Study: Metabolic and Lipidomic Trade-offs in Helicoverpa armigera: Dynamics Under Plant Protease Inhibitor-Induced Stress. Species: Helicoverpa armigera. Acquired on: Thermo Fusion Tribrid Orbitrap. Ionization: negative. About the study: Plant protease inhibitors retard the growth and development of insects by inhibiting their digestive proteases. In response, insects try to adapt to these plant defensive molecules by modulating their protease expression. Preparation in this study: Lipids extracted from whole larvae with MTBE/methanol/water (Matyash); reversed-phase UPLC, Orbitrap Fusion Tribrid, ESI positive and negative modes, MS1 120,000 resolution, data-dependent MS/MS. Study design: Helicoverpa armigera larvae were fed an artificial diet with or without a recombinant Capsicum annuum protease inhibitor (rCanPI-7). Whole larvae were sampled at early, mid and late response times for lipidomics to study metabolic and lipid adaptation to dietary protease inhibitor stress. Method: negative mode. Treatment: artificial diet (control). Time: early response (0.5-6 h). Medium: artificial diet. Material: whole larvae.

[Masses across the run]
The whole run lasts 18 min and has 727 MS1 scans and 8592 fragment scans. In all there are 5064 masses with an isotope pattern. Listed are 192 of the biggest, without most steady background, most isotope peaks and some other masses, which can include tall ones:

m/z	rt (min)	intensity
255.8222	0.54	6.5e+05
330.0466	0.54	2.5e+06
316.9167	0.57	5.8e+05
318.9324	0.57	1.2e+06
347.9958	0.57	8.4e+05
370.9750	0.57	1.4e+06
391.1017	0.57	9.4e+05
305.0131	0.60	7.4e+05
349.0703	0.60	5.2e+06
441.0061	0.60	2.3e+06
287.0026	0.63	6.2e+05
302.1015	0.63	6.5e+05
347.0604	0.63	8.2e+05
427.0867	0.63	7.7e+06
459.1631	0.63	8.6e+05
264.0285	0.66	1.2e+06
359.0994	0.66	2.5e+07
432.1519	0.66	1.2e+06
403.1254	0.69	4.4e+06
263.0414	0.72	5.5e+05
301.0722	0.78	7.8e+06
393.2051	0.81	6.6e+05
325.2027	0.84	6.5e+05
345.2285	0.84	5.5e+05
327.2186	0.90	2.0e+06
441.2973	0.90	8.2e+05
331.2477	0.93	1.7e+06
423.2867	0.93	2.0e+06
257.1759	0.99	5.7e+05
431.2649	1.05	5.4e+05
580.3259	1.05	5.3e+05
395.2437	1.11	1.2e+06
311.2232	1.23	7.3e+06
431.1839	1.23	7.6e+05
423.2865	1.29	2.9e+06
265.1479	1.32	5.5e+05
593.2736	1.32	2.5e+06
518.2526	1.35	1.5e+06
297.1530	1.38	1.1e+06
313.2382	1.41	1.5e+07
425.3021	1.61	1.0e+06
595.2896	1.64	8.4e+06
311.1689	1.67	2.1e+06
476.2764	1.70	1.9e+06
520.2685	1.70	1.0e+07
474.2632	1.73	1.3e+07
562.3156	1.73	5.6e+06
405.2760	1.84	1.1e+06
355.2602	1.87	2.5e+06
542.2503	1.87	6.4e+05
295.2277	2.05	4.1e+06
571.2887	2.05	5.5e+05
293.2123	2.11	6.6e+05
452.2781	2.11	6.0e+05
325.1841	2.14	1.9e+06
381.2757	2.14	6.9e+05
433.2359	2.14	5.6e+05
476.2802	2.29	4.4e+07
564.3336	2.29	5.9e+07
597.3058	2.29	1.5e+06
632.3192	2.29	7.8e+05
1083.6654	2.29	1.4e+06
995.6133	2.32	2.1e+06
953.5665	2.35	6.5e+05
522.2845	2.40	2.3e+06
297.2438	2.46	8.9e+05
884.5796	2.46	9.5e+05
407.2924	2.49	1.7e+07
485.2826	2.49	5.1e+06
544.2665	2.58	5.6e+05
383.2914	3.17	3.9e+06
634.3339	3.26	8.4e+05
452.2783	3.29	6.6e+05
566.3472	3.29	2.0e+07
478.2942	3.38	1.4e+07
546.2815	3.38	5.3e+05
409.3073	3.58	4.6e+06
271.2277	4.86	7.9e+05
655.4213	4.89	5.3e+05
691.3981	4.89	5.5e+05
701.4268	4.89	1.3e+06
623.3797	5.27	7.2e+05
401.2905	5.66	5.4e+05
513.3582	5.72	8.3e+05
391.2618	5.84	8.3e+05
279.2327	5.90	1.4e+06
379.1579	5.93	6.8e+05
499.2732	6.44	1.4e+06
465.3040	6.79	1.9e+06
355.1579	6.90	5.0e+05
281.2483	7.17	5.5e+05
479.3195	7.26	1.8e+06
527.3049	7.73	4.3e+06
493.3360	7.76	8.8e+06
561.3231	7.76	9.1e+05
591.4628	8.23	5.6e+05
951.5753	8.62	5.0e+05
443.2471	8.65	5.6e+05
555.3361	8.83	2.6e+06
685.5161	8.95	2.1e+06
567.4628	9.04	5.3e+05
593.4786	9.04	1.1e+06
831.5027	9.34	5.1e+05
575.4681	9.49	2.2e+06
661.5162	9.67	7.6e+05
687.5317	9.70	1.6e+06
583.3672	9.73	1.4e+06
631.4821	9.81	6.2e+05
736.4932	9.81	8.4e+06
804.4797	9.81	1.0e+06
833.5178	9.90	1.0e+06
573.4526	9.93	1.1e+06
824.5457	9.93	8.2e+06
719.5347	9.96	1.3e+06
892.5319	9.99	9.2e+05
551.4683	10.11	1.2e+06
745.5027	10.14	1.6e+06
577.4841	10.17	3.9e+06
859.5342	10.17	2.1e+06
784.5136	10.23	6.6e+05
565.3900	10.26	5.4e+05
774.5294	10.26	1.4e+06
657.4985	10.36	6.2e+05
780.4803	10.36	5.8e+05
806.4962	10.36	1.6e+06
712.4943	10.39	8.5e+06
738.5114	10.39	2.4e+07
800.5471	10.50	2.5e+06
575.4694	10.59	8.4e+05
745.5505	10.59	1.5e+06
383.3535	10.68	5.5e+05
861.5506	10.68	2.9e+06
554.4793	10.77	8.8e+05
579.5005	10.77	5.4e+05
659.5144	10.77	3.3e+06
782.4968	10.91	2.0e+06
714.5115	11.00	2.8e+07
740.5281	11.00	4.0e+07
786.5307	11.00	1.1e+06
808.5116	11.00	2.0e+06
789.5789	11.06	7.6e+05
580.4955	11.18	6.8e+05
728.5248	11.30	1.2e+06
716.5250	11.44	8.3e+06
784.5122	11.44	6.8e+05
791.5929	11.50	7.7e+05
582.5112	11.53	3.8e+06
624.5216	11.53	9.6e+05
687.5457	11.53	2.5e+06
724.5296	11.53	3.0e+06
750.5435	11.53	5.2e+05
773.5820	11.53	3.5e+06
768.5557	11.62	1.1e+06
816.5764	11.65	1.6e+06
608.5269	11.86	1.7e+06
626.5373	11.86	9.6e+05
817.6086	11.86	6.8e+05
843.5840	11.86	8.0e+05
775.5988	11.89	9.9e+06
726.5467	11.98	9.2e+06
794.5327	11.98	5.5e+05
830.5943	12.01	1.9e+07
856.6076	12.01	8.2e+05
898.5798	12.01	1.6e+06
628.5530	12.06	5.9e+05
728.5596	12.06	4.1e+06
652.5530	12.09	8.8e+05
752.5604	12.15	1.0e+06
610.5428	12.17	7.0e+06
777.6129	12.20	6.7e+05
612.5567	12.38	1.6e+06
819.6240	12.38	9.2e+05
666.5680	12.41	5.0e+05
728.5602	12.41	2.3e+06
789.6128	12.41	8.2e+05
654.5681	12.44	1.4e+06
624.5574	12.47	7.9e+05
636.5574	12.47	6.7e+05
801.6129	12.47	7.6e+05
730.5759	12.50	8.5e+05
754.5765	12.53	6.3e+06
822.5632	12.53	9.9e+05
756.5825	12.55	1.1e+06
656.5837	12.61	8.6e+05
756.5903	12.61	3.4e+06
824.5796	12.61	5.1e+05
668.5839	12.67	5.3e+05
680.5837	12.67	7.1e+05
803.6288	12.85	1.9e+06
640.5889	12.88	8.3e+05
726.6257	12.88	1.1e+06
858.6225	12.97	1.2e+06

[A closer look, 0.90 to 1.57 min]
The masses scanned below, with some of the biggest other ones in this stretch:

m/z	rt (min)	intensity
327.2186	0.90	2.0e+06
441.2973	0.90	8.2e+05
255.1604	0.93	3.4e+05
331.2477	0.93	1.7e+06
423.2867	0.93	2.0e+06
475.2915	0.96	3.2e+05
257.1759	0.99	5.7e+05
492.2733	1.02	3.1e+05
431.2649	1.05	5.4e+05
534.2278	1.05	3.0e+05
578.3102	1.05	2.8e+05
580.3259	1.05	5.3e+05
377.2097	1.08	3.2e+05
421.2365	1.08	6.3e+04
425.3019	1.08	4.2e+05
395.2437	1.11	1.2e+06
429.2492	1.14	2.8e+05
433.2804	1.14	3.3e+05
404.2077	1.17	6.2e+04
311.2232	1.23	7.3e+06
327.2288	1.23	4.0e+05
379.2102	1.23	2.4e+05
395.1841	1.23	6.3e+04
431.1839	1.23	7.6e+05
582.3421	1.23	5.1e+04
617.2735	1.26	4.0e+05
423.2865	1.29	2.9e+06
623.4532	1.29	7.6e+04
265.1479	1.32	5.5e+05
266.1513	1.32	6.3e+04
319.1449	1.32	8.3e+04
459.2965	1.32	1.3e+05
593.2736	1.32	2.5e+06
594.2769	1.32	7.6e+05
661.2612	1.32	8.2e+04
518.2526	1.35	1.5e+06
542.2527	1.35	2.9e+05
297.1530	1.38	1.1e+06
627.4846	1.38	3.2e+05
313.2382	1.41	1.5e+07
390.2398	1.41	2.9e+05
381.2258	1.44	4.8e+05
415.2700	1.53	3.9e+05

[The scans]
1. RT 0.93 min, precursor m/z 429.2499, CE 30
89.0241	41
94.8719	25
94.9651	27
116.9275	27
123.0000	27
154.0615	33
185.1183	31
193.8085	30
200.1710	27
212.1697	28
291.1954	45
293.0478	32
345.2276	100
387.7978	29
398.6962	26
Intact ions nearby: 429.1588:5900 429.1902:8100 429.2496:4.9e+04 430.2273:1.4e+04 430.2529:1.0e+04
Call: Best ion formula, uncertain: C22H37O8-. A better scan would help confirm this. Some main peaks are unassigned, so the spectrum may be mixed.

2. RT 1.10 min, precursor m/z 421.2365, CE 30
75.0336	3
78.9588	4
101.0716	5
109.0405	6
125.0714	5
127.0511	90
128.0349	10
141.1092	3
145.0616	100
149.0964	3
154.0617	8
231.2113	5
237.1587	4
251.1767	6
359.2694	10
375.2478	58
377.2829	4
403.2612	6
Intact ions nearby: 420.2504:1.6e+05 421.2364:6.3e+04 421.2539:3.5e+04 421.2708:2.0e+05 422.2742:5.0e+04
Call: No annotation. The spectrum may be mixed.

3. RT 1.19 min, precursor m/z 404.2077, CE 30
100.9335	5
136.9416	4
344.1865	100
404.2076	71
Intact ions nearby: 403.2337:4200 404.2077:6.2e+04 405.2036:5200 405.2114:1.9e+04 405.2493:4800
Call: Best ion formula, uncertain: C22H30NO6-. (p = 0.89).
Peak assignments:
  344.1865: C20H26NO4- loss of C2H4O2
  404.2076: C22H30NO6- (precursor)

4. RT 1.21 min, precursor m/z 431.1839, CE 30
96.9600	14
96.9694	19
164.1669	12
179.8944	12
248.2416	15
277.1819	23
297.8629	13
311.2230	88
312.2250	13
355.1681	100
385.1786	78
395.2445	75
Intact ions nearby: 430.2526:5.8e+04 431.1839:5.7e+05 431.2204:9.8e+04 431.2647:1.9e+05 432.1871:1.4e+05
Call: Neutral losses: CH2O2 to 385.1786. Formula candidates: C20H32O8P-, score 0.86; C19H31N2O7S-, score 0.10. Under C20H32O8P-: fragments: 385.1786 C19H30O6P-, 355.1681 C18H28O5P-, 311.2230 C18H31O4-, 277.1819 C17H25O3-, 96.9694 H2O4P-.

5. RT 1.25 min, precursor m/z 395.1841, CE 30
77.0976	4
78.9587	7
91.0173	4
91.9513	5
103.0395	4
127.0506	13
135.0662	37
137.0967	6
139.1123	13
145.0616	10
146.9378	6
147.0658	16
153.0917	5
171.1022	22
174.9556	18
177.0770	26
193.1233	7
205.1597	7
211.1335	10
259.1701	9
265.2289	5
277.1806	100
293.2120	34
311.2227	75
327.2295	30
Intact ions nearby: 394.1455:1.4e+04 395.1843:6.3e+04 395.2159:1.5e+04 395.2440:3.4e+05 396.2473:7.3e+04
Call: Not annotated. The spectrum may be mixed.

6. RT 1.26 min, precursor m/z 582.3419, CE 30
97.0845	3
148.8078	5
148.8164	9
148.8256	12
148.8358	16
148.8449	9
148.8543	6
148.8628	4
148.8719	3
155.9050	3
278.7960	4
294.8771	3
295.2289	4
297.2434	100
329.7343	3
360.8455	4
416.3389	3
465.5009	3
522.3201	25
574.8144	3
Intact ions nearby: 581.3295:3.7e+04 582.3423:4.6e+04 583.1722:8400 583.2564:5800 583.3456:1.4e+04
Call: A weak lead: LPC 18:1;O, C26H52NO8P, [M+HCOO]-. A better scan would help confirm this. (p = 0.62).
Peak assignments:
  295.2289: C18H31O3-
  297.2434: C18H33O3-
  522.3201: C25H49NO8P- loss of C2H4O2

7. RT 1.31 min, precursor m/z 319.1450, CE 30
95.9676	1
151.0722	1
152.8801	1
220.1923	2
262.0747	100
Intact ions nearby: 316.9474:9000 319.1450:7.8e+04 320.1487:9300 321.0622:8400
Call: Best ion formula, uncertain: C20H19N2O2-. (p = 0.54).
Structure candidates for C20H20N2O2 [M-H]-, most likely first:
  Feprazone, CC(C)=CCC1C(=O)N(c2ccccc2)N(c2ccccc2)C1=O, p=0.11
  not listed, p=0.89
Peak assignments:
  262.0747: C16H10N2O2-•

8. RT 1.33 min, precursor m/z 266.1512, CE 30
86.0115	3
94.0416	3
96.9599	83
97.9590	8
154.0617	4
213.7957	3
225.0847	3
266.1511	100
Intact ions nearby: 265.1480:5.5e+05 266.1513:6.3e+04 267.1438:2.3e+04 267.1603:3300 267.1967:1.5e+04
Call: C12H25O4S-; most likely C12H26O4S as [M-H]-. No structure assigned. (p = 0.73) Likely class: Organic sulfuric acids and derivatives. What was isolated is the M+1 isotope of that ion.

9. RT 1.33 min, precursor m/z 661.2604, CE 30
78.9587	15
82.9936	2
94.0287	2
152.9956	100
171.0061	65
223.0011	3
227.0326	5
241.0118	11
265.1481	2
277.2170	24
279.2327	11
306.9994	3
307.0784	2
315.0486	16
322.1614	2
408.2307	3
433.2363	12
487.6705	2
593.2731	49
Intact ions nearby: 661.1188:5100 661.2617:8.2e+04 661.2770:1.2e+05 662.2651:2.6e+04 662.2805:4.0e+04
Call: Likely the lipid LPI 18:3 (C27H47O12P, [M-H+HCOONa]-). This ion alone may not settle the call. (p = 0.71) The spectrum may be mixed.
Peak assignments:
  78.9587: O3P-
  277.2170: C18H29O2-
  279.2327: C18H31O2-

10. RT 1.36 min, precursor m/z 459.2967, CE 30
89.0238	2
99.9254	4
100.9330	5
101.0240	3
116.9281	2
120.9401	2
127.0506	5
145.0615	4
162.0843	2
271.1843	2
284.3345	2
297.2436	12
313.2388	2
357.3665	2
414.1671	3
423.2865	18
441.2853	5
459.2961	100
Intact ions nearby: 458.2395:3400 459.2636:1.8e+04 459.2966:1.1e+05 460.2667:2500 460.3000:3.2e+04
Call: C24H43O8-; most likely C24H44O8 as [M-H]-. No structure assigned.

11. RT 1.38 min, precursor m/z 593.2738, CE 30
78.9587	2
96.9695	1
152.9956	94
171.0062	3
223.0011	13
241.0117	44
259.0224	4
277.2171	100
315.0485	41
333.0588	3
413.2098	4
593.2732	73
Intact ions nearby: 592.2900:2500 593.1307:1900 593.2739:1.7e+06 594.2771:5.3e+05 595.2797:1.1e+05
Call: Elutes with scan 9, and together they fit one molecule, C27H47O12P, as [M-H+HCOONa]- there and [M-H]- here. LPI 18:3, C27H47O12P, [M-H]-; lysophosphatidylinositol by its class-specific fragments.
Peak assignments:
  152.9956: C3H6O5P-
  223.0011: C6H8O7P-
  241.0117: C6H10O8P-
  277.2171: C18H29O2-
  315.0485: C9H16O10P-
  413.2098: C21H34O6P-
  593.2732: C27H46O12P- (precursor)

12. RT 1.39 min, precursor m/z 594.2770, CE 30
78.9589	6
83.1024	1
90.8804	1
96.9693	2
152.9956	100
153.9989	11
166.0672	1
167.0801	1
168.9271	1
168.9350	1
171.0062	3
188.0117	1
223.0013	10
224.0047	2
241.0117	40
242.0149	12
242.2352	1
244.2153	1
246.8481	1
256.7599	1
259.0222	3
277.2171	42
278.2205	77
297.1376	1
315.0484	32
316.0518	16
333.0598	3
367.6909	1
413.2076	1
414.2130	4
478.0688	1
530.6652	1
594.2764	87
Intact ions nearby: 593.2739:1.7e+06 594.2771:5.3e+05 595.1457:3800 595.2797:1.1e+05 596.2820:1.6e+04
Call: The ion is C27H46O12P-. (p = 0.98) Likely class: Glycerophospholipids. What was isolated is the M+1 isotope of that ion.

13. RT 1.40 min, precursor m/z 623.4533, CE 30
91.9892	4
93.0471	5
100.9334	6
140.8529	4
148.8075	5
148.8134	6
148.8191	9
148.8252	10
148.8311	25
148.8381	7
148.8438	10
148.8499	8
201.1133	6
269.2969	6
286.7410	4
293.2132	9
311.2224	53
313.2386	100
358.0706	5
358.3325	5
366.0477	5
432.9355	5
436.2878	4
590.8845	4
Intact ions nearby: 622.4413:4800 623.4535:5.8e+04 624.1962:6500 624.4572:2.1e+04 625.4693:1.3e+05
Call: Best ion formula, uncertain: C36H63O8-. (p = 0.79).
Peak assignments:
  201.1133: C10H17O4-
  293.2132: C18H29O3-
  311.2224: C18H31O4-
  313.2386: C18H33O4-

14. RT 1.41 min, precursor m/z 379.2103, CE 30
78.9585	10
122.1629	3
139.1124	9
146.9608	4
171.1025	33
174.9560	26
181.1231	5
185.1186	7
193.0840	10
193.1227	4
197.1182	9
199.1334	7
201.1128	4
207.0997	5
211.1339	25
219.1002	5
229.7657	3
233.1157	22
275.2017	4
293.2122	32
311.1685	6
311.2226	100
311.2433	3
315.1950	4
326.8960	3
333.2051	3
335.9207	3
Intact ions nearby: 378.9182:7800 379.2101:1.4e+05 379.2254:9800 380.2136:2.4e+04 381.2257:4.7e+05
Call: A weak lead: FA 18:2;O2, C18H32O4, [M-H+HCOONa]-. This ion alone may not settle the call. (p = 0.54).
Peak assignments:
  139.1124: C9H15O-
  171.1025: C9H15O3-
  181.1231: C11H17O2-
  185.1186: C10H17O3-
  193.0840: C9H14NaO3-
  197.1182: C11H17O3-
  199.1334: C11H19O3-
  201.1128: C10H17O4-
  207.0997: C10H16NaO3-
  211.1339: C12H19O3-
  219.1002: C11H16NaO3-
  233.1157: C12H18NaO3-
  275.2017: C18H27O2-
  293.2122: C18H29O3- loss of CH3NaO3
  311.2226: C18H31O4- loss of CHNaO2
  315.1950: C18H28NaO3- loss of CH2O2 + H2O

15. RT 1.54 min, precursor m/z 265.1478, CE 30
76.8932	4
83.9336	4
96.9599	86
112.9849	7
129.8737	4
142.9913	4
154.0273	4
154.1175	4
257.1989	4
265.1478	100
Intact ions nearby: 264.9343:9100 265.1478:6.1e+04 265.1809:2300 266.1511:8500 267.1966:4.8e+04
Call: Tentatively Dodecyl sulfate, CCCCCCCCCCCCOS(=O)(=O)O or a related isomer (C12H26O4S, [M-H]-). (p = 0.52). Likely class: Organic sulfuric acids and derivatives.
Peak assignments:
  96.9599: HO4S-
  265.1478: C12H25O4S- (precursor)

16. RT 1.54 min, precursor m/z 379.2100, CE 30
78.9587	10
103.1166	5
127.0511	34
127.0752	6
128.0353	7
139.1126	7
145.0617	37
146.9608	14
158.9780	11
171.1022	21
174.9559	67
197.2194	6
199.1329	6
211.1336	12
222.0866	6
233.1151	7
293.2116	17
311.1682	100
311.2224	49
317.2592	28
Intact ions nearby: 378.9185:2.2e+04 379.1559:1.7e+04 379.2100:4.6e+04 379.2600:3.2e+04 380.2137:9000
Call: The ion is C19H32NaO6-. This ion alone may not settle the call. Some main peaks are unassigned, so the spectrum may be mixed. The spectrum may be mixed.

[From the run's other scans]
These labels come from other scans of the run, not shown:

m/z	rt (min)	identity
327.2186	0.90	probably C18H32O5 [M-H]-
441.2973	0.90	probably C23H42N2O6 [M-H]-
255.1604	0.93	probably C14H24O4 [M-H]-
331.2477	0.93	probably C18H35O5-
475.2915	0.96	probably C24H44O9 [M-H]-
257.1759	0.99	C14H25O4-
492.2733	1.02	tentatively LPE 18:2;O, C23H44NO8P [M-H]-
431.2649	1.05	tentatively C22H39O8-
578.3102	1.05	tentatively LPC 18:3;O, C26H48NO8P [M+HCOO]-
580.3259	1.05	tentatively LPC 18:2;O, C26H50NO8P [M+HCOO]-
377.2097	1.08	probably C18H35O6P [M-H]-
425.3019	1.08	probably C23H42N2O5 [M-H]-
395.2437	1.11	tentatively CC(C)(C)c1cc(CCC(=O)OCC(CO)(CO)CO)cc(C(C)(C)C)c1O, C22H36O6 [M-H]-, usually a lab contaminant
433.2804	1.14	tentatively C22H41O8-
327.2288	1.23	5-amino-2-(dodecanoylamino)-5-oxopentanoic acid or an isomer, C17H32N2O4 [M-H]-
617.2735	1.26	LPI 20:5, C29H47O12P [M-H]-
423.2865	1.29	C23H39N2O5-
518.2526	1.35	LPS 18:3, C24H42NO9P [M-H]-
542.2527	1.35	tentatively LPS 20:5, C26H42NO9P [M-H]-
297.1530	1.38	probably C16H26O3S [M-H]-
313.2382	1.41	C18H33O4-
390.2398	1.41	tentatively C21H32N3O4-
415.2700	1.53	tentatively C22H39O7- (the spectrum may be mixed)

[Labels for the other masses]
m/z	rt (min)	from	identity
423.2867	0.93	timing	probably [M-H-H2O]- of the molecule that gives 441.2973 (C23H42N2O6)
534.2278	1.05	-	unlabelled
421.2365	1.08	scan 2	unlabelled
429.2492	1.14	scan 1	tentatively C22H37O8- (the spectrum may be mixed)
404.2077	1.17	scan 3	tentatively C22H30NO6-
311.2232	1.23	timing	probably [M-H]- of the molecule that gives 379.2102 (tentatively FA 18:2;O2)
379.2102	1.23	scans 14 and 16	tentatively FA 18:2;O2, C18H32O4 [M-H+HCOONa]-
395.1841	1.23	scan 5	unlabelled
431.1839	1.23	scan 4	unlabelled
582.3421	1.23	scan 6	tentatively LPC 18:1;O, C26H52NO8P [M+HCOO]-
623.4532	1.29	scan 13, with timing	probably [2M-H]- of the molecule that gives 379.2102 (tentatively FA 18:2;O2)
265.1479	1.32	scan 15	tentatively Dodecyl sulfate or an isomer, C12H26O4S [M-H]-, usually a lab contaminant
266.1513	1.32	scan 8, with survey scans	probably an isotope peak of 265.1479
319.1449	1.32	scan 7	tentatively C20H19N2O2-
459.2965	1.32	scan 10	probably C24H44O8 [M-H]-
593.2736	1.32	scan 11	LPI 18:3, C27H47O12P [M-H]-
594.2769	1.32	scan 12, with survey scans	probably an isotope peak of 593.2736
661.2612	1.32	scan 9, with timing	probably [M-H+HCOONa]- of the molecule that gives 593.2736 (LPI 18:3)
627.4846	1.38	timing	probably [2M-H]- of the molecule that gives 313.2382 (C18H34O4)
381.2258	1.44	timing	probably [M-H+HCOONa]- of the molecule that gives 313.2382 (C18H34O4)

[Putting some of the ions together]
- At 0.90 min, 2 masses probably come from one molecule, C23H42N2O6: 441.2973 [M-H]- and 423.2867 [M-H-H2O]-.
- At 1.23 min, 3 masses probably come from one molecule, tentatively FA 18:2;O2 (C18H32O4): 379.2102 [M-H+HCOONa]-, 311.2232 [M-H]- and 623.4532 [2M-H]-.
- At 1.32 min, 2 masses probably come from one molecule, LPI 18:3 (C27H47O12P): 593.2736 [M-H]- and 661.2612 [M-H+HCOONa]-.
- At 1.41 min, 3 masses probably come from one molecule, C18H34O4: 313.2382 [M-H]-, 381.2258 [M-H+HCOONa]- and 627.4846 [2M-H]-.